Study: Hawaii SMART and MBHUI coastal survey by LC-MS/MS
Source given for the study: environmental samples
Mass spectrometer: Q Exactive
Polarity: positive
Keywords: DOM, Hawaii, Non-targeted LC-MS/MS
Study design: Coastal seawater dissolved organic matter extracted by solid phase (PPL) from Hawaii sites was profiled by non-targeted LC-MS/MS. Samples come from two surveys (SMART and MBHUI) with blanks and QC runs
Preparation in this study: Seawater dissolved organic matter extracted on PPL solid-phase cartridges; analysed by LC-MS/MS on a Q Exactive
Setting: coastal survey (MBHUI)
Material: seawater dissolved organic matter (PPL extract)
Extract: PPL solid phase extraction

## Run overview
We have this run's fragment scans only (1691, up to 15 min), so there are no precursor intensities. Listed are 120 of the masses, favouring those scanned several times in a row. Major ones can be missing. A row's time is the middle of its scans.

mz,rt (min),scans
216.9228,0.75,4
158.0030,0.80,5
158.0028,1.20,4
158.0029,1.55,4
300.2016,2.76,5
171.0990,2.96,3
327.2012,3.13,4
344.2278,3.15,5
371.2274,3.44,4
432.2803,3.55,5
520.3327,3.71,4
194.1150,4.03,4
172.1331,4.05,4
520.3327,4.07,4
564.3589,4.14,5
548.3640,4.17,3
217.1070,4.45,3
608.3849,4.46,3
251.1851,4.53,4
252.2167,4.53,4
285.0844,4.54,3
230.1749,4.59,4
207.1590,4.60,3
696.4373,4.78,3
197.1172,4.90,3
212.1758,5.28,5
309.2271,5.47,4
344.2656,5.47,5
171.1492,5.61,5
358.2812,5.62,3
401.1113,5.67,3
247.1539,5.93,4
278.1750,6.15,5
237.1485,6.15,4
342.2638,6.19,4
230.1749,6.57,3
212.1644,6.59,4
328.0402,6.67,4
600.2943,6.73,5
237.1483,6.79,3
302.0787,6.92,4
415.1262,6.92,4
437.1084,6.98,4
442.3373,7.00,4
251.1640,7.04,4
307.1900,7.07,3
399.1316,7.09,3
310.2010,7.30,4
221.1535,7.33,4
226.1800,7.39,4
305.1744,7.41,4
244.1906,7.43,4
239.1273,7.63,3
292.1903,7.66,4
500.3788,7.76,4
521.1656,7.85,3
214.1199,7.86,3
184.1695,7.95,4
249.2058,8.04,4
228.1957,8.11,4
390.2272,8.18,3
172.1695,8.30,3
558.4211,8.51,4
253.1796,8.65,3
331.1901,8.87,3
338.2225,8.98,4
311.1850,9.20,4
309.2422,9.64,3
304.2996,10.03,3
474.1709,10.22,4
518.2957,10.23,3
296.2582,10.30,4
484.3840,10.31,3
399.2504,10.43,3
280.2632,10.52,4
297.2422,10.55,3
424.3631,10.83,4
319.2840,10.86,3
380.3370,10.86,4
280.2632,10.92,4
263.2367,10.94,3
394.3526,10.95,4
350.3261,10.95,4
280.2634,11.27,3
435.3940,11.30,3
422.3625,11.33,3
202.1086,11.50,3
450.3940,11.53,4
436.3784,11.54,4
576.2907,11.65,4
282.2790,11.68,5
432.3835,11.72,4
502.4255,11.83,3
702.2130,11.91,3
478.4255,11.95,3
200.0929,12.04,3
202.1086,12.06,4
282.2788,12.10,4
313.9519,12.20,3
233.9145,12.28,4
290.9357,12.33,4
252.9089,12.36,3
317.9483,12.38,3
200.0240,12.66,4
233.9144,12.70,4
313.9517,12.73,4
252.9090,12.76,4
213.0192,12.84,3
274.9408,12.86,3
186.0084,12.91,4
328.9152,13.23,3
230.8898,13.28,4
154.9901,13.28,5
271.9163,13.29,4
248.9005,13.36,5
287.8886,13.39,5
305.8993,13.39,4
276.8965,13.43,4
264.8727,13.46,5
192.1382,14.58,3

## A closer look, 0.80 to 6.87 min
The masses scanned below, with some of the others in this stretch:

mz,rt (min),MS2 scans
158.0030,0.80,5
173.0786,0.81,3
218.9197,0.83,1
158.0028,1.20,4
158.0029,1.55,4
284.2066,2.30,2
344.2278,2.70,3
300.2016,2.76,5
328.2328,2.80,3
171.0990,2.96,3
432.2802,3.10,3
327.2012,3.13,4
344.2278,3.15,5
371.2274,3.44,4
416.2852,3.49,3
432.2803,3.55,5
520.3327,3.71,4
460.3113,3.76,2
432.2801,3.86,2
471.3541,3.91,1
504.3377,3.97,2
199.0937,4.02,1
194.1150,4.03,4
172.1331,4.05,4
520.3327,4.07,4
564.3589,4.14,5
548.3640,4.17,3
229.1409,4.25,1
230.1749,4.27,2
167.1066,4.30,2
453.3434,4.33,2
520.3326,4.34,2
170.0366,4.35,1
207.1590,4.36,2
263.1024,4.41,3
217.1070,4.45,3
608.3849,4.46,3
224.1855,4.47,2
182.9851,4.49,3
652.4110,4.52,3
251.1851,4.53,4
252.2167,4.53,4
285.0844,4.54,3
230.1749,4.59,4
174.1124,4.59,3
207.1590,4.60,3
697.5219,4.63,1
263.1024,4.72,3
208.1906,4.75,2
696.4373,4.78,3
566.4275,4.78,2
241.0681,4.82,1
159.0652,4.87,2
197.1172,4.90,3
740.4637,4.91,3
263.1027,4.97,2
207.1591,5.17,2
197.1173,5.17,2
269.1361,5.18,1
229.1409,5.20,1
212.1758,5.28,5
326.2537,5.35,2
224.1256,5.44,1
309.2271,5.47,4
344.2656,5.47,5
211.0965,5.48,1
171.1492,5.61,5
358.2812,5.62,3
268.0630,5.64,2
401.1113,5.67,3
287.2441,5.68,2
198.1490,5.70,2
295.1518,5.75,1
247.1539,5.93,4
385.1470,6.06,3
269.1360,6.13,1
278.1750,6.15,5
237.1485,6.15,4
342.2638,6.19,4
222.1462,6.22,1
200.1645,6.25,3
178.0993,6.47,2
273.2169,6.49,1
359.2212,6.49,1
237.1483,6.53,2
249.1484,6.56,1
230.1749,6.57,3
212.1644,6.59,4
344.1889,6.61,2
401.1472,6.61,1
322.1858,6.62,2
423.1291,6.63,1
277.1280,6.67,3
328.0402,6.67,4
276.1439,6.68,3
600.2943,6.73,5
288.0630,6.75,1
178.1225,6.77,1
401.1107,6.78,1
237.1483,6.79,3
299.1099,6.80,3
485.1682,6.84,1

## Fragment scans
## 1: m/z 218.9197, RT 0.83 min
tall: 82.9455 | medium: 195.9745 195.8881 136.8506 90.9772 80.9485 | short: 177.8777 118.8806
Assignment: Likely inorganic or metal-containing ion. Confidence 0.80.

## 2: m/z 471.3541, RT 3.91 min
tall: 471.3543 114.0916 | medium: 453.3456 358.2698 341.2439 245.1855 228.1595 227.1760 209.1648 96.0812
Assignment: Likely NCCCCCC(=O)NCCCCCC(=O)NCCCCCC(=O)NCCCCCC(=O)O (C24H46N4O5, [M+H]+). Confidence 0.77.
Ranked candidates for C24H46N4O5 [M+H]+:
77% NCCCCCC(=O)NCCCCCC(=O)NCCCCCC(=O)NCCCCCC(=O)O
23% none of these
Peak formulas, by exact mass:
96.0812 C6H10N+
114.0916 C6H12NO+ (*C(=O)CCCCCN)
209.1648 C12H21N2O+
227.1760 C12H23N2O2+ (*C(=O)CCCCCNC(=O)CCCCCN)
228.1595 C12H22NO3+ (*CCCCCC(=O)NCCCCCC(=O)O)
341.2439 C18H33N2O4+ (*CCCCCC(=O)NCCCCCC(=O)NCCCCCC(=O)O)
358.2698 C18H36N3O4+ (*NCCCCCC(=O)NCCCCCC(=O)NCCCCCC(=O)O)
453.3456 C24H45N4O4+ (loss of H2O)
471.3543 C24H47N4O5+ precursor

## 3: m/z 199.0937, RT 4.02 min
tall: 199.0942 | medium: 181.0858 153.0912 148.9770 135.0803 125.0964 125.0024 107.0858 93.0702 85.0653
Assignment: Low-mass fragments fit 85.0653 C5H9O+. No confident formula. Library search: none.

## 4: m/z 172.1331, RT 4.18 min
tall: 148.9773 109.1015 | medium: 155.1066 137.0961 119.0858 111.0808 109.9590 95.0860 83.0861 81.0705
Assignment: Ion C9H18NO2+, likely [M+NH4]+ of C9H14O2; structure open. Confidence 0.82.
Peak formulas, by exact mass:
81.0705 C6H9+ (loss of C3H9NO2)
83.0861 C6H11+ (loss of C3H7NO2)
95.0860 C7H11+ (loss of C2H7NO2)
109.1015 C8H13+ (loss of CH5NO2)
111.0808 C7H11O+ (loss of C2H7NO)
119.0858 C9H11+ (loss of 2 H2O + NH3)
137.0961 C9H13O+ (loss of H2O + NH3)
155.1066 C9H15O2+ (loss of NH3)

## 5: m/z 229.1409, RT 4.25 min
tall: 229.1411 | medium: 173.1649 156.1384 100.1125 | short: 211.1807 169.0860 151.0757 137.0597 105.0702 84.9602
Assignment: Composition C10H22NaO4+; not identified further. This ion alone may not settle the call.

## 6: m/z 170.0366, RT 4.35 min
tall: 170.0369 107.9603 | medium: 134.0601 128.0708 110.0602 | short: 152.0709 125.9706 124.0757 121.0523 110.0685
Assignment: Best ion formula, uncertain: C8H9ClNO+.

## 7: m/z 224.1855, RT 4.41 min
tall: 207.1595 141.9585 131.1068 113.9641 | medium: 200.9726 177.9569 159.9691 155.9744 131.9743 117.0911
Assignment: Ion C10H26NO4+, likely [M+NH4]+ of C10H22O4; structure open.

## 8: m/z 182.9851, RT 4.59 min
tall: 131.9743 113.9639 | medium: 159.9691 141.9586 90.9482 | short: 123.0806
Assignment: Likely inorganic or metal-containing ion. Confidence 0.80.

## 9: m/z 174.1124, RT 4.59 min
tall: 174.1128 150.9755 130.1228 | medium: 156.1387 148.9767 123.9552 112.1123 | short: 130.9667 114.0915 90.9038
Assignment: Composition C8H16NO3+; not identified further. Possibly formed in the source.

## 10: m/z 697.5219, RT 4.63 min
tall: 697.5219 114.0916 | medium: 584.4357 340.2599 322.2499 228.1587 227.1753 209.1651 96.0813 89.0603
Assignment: Likely NCCCCCC(=O)NCCCCCC(=O)NCCCCCC(=O)NCCCCCC(=O)NCCCCCC(=O)NCCCCCC(=O)O (C36H68N6O7, [M+H]+). Confidence 0.75.
Ranked candidates for C36H68N6O7 [M+H]+:
75% NCCCCCC(=O)NCCCCCC(=O)NCCCCCC(=O)NCCCCCC(=O)NCCCCCC(=O)NCCCCCC(=O)O
25% none of these
Peak formulas, by exact mass:
96.0813 C6H10N+
114.0916 C6H12NO+ (*C(=O)CCCCCN)
209.1651 C12H21N2O+
227.1753 C12H23N2O2+ (*C(=O)CCCCCNC(=O)CCCCCN)
322.2499 C18H32N3O2+
340.2599 C18H34N3O3+ (*C(=O)CCCCCNC(=O)CCCCCNC(=O)CCCCCN)
697.5219 C36H69N6O7+ precursor

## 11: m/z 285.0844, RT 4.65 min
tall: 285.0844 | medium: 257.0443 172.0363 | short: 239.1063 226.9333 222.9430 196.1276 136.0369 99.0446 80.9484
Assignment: Composition C13H14N2NaO4+; not identified further. This ion alone may not settle the call.

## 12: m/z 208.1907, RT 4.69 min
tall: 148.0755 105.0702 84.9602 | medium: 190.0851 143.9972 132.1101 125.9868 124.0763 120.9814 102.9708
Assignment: Best ion formula, uncertain: C10H26NO3+. The call may need more than this one scan. Some main peaks are unassigned, so the spectrum may be mixed.

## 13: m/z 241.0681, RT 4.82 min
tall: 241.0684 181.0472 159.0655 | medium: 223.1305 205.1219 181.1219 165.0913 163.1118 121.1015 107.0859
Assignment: Tentatively triacetin, CC(=O)OCC(COC(C)=O)OC(C)=O or a related isomer (C9H14O6, [M+Na]+). Confidence 0.68.
Ranked candidates for C9H14O6 [M+Na]+:
31% triacetin, CC(=O)OCC(COC(C)=O)OC(C)=O
69% none of these
Peak formulas, by exact mass:
159.0655 C7H11O4+ (loss of C2H3NaO2)
181.0472 C7H10NaO4+ (loss of C2H4O2)
241.0684 C9H14NaO6+ precursor

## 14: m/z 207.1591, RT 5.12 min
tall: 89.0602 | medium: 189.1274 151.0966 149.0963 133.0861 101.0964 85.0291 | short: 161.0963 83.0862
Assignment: [M+H]+ of C10H22O4: Triethylene glycol monobutyl ether, CCCCOCCOCCOCCO. Confidence 0.93. Likely class: Organooxygen compounds.
Ranked candidates for C10H22O4 [M+H]+:
93% Triethylene glycol monobutyl ether, CCCCOCCOCCOCCO
7% none of these
Peak formulas, by exact mass:
83.0862 C6H11+
85.0291 C4H5O2+
89.0602 C4H9O2+ (*CCOCCO)
101.0964 C6H13O+ (*CCOCCCC)
133.0861 C6H13O3+ (*CCOCCOCCO)
151.0966 C6H15O4+ (*OCCOCCOCCO)

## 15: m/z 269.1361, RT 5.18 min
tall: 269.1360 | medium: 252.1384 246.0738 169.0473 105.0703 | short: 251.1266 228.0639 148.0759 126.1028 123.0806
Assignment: Precursor loses H2O to 251.1266. Low-mass fragments fit 126.1028 C6H12N3+, 105.0703 C8H9+. No confident formula. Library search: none.

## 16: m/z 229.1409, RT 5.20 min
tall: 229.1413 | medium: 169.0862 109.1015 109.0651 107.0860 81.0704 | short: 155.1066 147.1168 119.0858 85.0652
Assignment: Comes out with scan 14, and together they fit one molecule, C10H22O4, as [M+H]+ there and [M+Na]+ here. [M+Na]+ of C10H22O4; probably Triethylene glycol monobutyl ether, CCCCOCCOCCOCCO or a near isomer. This ion alone may not settle the call. Confidence 0.78.
Peak formulas, by exact mass:
81.0704 C6H9+
85.0652 C5H9O+
107.0860 C8H11+
109.0651 C7H9O+
109.1015 C8H13+
119.0858 C9H11+
155.1066 C9H15O2+
229.1413 C10H22NaO4+ precursor

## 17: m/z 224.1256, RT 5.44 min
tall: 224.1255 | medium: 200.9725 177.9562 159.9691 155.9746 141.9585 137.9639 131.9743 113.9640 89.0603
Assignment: Composition C10H19NNaO3+; not identified further. This ion alone may not settle the call.

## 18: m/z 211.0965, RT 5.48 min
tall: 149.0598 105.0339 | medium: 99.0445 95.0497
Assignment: [M+H]+ of C11H14O4; best candidate, uncertain: 2-(2-Hydroxyethoxy)ethyl benzoate, O=C(OCCOCCO)c1ccccc1. Confidence 0.55. Likely class: Benzene and substituted derivatives.
Ranked candidates for C11H14O4 [M+H]+:
55% 2-(2-Hydroxyethoxy)ethyl benzoate, O=C(OCCOCCO)c1ccccc1
45% none of these
Peak formulas, by exact mass:
95.0497 C6H7O+ (loss of C5H8O3)
99.0445 C5H7O2+ (loss of C6H8O2)
105.0339 C7H5O+ (loss of C4H10O3)
149.0598 C9H9O2+ (loss of C2H6O2)

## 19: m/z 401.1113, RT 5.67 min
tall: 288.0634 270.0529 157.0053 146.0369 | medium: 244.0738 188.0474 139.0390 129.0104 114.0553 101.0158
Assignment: Formula candidates: C16H22N2O8P+, score 0.58. The first would be C16H21N2O8P as [M+H]+. Under C16H22N2O8P+: assigned product ions: 288.0634 C11H15NO6P+, 270.0529 C11H13NO5P+, 244.0738 C10H15NO4P+, 188.0474 C7H11NO3P+, 157.0053 C6H6O3P+, 139.0390 C7H7O3+, 114.0553 C5H8NO2+. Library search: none.

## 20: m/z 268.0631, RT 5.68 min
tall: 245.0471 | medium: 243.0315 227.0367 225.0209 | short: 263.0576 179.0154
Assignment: Probably not a sample metabolite as such: iron adduct ion, FeC11H18NO3+. Confidence 0.57.

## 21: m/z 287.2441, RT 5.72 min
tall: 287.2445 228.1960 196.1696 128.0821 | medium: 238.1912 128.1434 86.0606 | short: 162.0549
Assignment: Ion C14H31N4O2+, likely [M+H]+ of C14H30N4O2; structure open. Confidence 0.76.
Peak formulas, by exact mass:
86.0606 C4H8NO+
128.0821 C5H10N3O+ (loss of C9H21NO)
128.1434 C8H18N+ (loss of C6H13N3O2)
196.1696 C12H22NO+ (loss of C2H9N3O)
228.1960 C13H26NO2+ (loss of CH5N3)
238.1912 C13H24N3O+
287.2445 C14H31N4O2+ precursor

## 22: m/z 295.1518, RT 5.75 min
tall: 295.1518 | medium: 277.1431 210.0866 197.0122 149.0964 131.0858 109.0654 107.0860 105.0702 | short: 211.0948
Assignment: Precursor loses H2O to 277.1431. Low-mass fragments fit 131.0858 C10H11+, 109.0654 C7H9O+, 107.0860 C8H11+, 105.0702 C8H9+. No confident formula. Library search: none.

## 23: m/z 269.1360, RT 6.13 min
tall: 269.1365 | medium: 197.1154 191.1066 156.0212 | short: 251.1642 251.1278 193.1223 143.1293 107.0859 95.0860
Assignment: Ion C12H22NaO5+, likely [M+Na]+ of C12H22O5; structure open. Confidence 0.84.
Peak formulas, by exact mass:
95.0860 C7H11+ (loss of C5H11NaO5)
107.0859 C8H11+
191.1066 C12H15O2+
193.1223 C12H17O2+
197.1154 C9H18NaO3+ (loss of C3H4O2)
269.1365 C12H22NaO5+ precursor

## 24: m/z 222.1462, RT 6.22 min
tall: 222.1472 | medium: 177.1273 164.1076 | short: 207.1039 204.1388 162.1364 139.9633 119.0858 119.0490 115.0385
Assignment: Composition C11H21NNaO2+; not identified further. This ion alone may not settle the call.

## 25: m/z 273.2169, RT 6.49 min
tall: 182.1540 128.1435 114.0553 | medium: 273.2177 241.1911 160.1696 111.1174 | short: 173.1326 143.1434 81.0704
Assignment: Best ion formula, uncertain: C14H29N2O3+. Confidence 0.57.
Peak formulas, by exact mass:
81.0704 C6H9+ (loss of C8H20N2O3)
111.1174 C8H15+ (loss of C6H14N2O3)
114.0553 C5H8NO2+ (loss of C9H21NO)
128.1435 C8H18N+ (loss of C6H11NO3)
143.1434 C9H19O+ (loss of C5H10N2O2)
160.1696 C9H22NO+ (loss of C5H7NO2)
173.1326 C13H17+
182.1540 C11H20NO+ (loss of C3H9NO2)
241.1911 C13H25N2O2+ (loss of CH4O)
273.2177 C14H29N2O3+ precursor

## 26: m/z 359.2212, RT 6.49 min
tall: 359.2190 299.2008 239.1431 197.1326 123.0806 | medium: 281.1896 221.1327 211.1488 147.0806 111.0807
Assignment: Precursor loses C2H4O2 to 299.2008. Formula candidates: C22H31O4+, score 0.88. Under C22H31O4+: assigned product ions: 299.2008 C20H27O2+, 239.1431 C17H19O+, 211.1488 C16H19+, 197.1326 C15H17+, 147.0806 C10H11O+, 123.0806 C8H11O+, 111.0807 C7H11O+. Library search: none. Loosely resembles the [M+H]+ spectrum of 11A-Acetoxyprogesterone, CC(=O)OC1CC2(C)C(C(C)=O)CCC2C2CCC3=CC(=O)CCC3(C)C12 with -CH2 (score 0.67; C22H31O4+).

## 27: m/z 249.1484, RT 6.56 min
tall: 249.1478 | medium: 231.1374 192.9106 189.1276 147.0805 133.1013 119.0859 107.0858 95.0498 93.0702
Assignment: Precursor loses C2H4O2 to 189.1276. Low-mass fragments fit 133.1013 C10H13+, 119.0859 C9H11+, 107.0858 C8H11+, 95.0498 C6H7O+, 93.0702 C7H9+. No confident formula. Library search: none.

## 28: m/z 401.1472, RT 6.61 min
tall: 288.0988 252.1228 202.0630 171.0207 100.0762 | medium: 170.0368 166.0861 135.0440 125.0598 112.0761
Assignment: Low-mass fragments fit 125.0598 C7H9O2+, 112.0761 C6H10NO+, 100.0762 C5H10NO+. No confident formula. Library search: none.

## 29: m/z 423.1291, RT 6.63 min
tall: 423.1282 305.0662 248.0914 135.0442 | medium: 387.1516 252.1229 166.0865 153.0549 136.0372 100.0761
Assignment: Low-mass fragments fit 153.0549 C8H9O3+, 100.0761 C5H10NO+. No confident formula. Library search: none.

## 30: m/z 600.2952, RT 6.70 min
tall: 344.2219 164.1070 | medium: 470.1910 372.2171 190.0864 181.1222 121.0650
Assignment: Best ion formula, uncertain: C28H46N3O9S+. Confidence 0.53.
Peak formulas, by exact mass:
121.0650 C8H9O+
164.1070 C10H14NO+
181.1222 C11H17O2+
190.0864 C11H12NO2+
344.2219 C21H30NO3+

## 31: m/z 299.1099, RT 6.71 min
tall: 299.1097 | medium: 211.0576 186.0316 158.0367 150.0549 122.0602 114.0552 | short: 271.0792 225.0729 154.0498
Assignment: Best ion formula, uncertain: C12H20NaO7+. This ion alone may not settle the call.

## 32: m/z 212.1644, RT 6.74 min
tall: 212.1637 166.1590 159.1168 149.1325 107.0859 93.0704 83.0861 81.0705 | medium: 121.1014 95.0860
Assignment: Composition C12H22NO2+; not identified further. Confidence 1.00.
Peak formulas, by exact mass:
81.0705 C6H9+ (loss of C6H13NO2)
83.0861 C6H11+ (loss of C6H11NO2)
93.0704 C7H9+ (loss of C5H13NO2)
95.0860 C7H11+ (loss of C5H11NO2)
107.0859 C8H11+ (loss of C4H11NO2)
121.1014 C9H13+ (loss of C3H9NO2)
149.1325 C11H17+ (loss of CH5NO2)
159.1168 C12H15+ (loss of 2 H2O + NH3)
166.1590 C11H20N+ (loss of CH2O2)
212.1637 C12H22NO2+ precursor

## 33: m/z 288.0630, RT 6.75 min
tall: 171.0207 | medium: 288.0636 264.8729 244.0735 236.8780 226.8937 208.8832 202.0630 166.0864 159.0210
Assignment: Precursor loses CO2 to 244.0735, C3H2O3 to 202.0630, C5H7NO3 to 159.0210. Formula candidates: C11H15NO6P+, score 0.83. The first would be C11H14NO6P as [M+H]+. Under C11H15NO6P+: assigned product ions: 244.0735 C10H15NO4P+, 202.0630 C8H13NO3P+, 171.0207 C7H8O3P+, 166.0864 C9H12NO2+, 159.0210 C6H8O3P+. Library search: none.

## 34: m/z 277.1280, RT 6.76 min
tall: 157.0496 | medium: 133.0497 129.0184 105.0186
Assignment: [M+H]+, C12H20O7, CCOC(=O)CC(O)(CC(=O)OCC)C(=O)OCC, Triethyl citrate [level 2].
Peak formulas, by exact mass:
105.0186 C3H5O4+ (loss of C9H16O3)
129.0184 C5H5O4+ (loss of C7H16O3)
133.0497 C5H9O4+ (loss of C7H12O3)
157.0496 C7H9O4+ (loss of C5H12O3)

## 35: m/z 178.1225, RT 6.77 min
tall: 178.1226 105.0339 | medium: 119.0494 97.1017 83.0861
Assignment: Composition C11H16NO+; not identified further. Confidence 1.00.
Peak formulas, by exact mass:
83.0861 C6H11+ (loss of C5H5NO)
97.1017 C7H13+ (loss of C4H3NO)
105.0339 C7H5O+ (loss of C4H11N)
119.0494 C8H7O+ (loss of C3H9N)
178.1226 C11H16NO+ precursor

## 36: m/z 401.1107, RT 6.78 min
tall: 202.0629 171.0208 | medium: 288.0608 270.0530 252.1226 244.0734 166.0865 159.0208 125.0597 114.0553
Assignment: Formula candidates: C16H22N2O8P+, score 0.67. The first would be C16H21N2O8P as [M+H]+. Under C16H22N2O8P+: peaks explained: 270.0530 C11H13NO5P+, 244.0734 C10H15NO4P+, 202.0629 C8H13NO3P+, 171.0208 C7H8O3P+, 166.0865 C9H12NO2+, 159.0208 C6H8O3P+, 125.0597 C7H9O2+, 114.0553 C5H8NO2+. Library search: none.

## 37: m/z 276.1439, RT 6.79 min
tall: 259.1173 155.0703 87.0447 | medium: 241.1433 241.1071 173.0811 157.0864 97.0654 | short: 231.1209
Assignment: Composition C12H22NO6+; not identified further. Confidence 1.00.
Peak formulas, by exact mass:
87.0447 C4H7O2+ (loss of C8H15NO4)
97.0654 C6H9O+ (loss of C6H13NO5)
155.0703 C8H11O3+ (loss of C4H11NO3)
157.0864 C8H13O3+ (loss of C4H9NO3)
173.0811 C8H13O4+ (loss of C4H9NO2)
241.1071 C12H17O5+ (loss of H2O + NH3)
259.1173 C12H19O6+ (loss of NH3)

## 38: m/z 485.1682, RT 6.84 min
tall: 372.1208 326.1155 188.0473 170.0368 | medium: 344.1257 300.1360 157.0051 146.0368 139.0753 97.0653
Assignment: Low-mass fragments fit 97.0653 C6H9O+. No confident formula. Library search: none.

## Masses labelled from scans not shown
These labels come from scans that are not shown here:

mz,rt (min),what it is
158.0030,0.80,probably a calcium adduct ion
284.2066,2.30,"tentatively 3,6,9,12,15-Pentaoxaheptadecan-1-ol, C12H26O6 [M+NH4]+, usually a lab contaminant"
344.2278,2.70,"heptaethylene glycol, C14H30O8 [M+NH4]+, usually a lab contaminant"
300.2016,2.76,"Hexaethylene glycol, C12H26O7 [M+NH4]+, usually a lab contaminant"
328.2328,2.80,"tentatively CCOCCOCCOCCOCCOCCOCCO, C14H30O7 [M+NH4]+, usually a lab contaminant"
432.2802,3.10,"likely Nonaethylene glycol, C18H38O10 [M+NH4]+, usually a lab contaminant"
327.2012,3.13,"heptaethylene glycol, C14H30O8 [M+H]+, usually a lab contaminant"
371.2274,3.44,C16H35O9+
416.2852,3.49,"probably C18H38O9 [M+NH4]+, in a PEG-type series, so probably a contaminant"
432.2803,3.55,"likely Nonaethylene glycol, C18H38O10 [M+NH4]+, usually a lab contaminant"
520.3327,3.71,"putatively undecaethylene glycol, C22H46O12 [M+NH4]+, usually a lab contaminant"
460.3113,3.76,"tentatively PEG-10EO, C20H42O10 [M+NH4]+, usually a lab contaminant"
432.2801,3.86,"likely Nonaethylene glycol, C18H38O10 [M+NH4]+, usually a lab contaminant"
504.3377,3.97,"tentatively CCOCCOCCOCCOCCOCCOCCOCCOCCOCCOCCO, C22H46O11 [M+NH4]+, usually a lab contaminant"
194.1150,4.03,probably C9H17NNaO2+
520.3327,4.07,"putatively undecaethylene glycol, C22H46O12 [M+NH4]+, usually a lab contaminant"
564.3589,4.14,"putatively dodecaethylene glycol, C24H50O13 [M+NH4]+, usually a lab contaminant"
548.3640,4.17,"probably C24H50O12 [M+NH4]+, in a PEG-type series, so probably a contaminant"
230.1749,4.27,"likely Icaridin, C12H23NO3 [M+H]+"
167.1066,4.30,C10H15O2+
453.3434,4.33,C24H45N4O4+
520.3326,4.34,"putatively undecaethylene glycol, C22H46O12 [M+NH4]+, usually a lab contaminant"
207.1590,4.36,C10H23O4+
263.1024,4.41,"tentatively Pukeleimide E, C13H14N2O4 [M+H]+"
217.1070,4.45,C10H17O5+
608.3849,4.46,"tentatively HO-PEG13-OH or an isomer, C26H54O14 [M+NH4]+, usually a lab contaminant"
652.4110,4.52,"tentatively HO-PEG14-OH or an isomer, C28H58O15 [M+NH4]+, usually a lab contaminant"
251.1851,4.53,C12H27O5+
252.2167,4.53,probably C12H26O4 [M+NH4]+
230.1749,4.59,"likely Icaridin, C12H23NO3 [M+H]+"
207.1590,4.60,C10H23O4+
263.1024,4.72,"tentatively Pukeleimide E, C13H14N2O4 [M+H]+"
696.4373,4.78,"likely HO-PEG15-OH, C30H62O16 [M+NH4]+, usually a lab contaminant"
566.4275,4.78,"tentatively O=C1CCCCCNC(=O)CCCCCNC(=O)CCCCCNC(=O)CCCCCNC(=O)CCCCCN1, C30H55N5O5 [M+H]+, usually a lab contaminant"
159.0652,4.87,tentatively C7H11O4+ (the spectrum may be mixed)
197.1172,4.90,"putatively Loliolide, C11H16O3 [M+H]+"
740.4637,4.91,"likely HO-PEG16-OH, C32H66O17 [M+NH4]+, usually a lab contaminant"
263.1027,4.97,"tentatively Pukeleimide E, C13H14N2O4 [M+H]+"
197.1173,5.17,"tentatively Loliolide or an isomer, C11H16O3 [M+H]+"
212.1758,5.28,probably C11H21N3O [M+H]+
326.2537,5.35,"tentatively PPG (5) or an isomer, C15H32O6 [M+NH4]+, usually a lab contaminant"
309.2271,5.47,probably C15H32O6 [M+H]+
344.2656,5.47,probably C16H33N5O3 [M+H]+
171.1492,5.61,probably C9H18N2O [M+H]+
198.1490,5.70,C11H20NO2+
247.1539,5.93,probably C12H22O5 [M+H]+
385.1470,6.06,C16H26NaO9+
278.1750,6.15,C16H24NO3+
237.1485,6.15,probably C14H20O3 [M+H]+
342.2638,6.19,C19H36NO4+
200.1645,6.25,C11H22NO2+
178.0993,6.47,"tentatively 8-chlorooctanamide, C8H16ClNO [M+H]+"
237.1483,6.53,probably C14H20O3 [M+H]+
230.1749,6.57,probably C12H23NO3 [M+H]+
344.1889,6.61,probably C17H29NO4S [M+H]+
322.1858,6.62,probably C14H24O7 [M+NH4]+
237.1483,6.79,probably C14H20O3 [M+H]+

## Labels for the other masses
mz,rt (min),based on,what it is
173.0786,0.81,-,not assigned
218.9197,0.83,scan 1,probably an inorganic or metal-containing ion
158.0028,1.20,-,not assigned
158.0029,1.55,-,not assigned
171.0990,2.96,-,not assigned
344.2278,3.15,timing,"probably [M+NH4]+ of the molecule that gives 327.2012 (heptaethylene glycol), usually a lab contaminant"
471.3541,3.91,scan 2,"likely NCCCCCC(=O)NCCCCCC(=O)NCCCCCC(=O)NCCCCCC(=O)O, C24H46N4O5 [M+H]+, usually a lab contaminant"
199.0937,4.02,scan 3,not assigned
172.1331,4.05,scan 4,probably C9H14O2 [M+NH4]+
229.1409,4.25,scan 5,probably C10H22NaO4+
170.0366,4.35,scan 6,tentatively C8H9ClNO+
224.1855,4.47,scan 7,probably C10H22O4 [M+NH4]+
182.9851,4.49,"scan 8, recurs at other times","probably an inorganic or metal-containing ion (perhaps background, or a peak's tail)"
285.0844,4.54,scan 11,probably C13H14N2NaO4+
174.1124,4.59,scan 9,probably C8H16NO3+
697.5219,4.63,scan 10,"likely NCCCCCC(=O)NCCCCCC(=O)NCCCCCC(=O)NCCCCCC(=O)NCCCCCC(=O)NCCCCCC(=O)O, C36H68N6O7 [M+H]+, usually a lab contaminant"
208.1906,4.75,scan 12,tentatively C10H26NO3+ (the spectrum may be mixed)
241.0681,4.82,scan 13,"tentatively triacetin or an isomer, C9H14O6 [M+Na]+"
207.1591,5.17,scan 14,"Triethylene glycol monobutyl ether, C10H22O4 [M+H]+, usually a lab contaminant"
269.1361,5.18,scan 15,not assigned
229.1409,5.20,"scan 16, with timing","probably [M+Na]+ of the molecule that gives 207.1591 (Triethylene glycol monobutyl ether), usually a lab contaminant"
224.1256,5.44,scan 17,probably C10H19NNaO3+
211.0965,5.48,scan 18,"tentatively 2-(2-Hydroxyethoxy)ethyl benzoate, C11H14O4 [M+H]+, usually a lab contaminant"
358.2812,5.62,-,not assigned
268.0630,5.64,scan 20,probably an iron adduct ion
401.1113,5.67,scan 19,not assigned
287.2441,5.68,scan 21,probably C14H30N4O2 [M+H]+
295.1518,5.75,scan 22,not assigned
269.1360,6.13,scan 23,probably C12H22O5 [M+Na]+
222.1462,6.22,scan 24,probably C11H21NNaO2+
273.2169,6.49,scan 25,tentatively C14H29N2O3+
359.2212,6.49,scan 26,not assigned
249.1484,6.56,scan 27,not assigned
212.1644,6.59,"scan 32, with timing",probably [M+H-H2O]+ of the molecule that gives 230.1749 (C12H23NO3)
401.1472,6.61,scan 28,not assigned
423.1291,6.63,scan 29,not assigned
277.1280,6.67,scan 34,"putatively Triethyl citrate, C12H20O7 [M+H]+, usually a lab contaminant"
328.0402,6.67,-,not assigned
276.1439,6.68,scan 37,C12H22NO6+
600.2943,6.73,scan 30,tentatively C28H46N3O9S+
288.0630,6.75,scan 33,not assigned
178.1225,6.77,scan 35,C11H16NO+
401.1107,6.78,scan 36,not assigned
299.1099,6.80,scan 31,tentatively C12H20NaO7+
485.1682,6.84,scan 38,not assigned

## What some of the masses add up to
- At 3.13 min, 2 masses probably come from one molecule, heptaethylene glycol (C14H30O8), usually a lab contaminant: 327.2012 [M+H]+ and 344.2278 [M+NH4]+.
- At 5.17 min, 2 masses probably come from one molecule, Triethylene glycol monobutyl ether (C10H22O4), usually a lab contaminant: 207.1591 [M+H]+ and 229.1409 [M+Na]+.
- At 6.57 min, 2 masses probably come from one molecule, C12H23NO3: 230.1749 [M+H]+ and 212.1644 [M+H-H2O]+.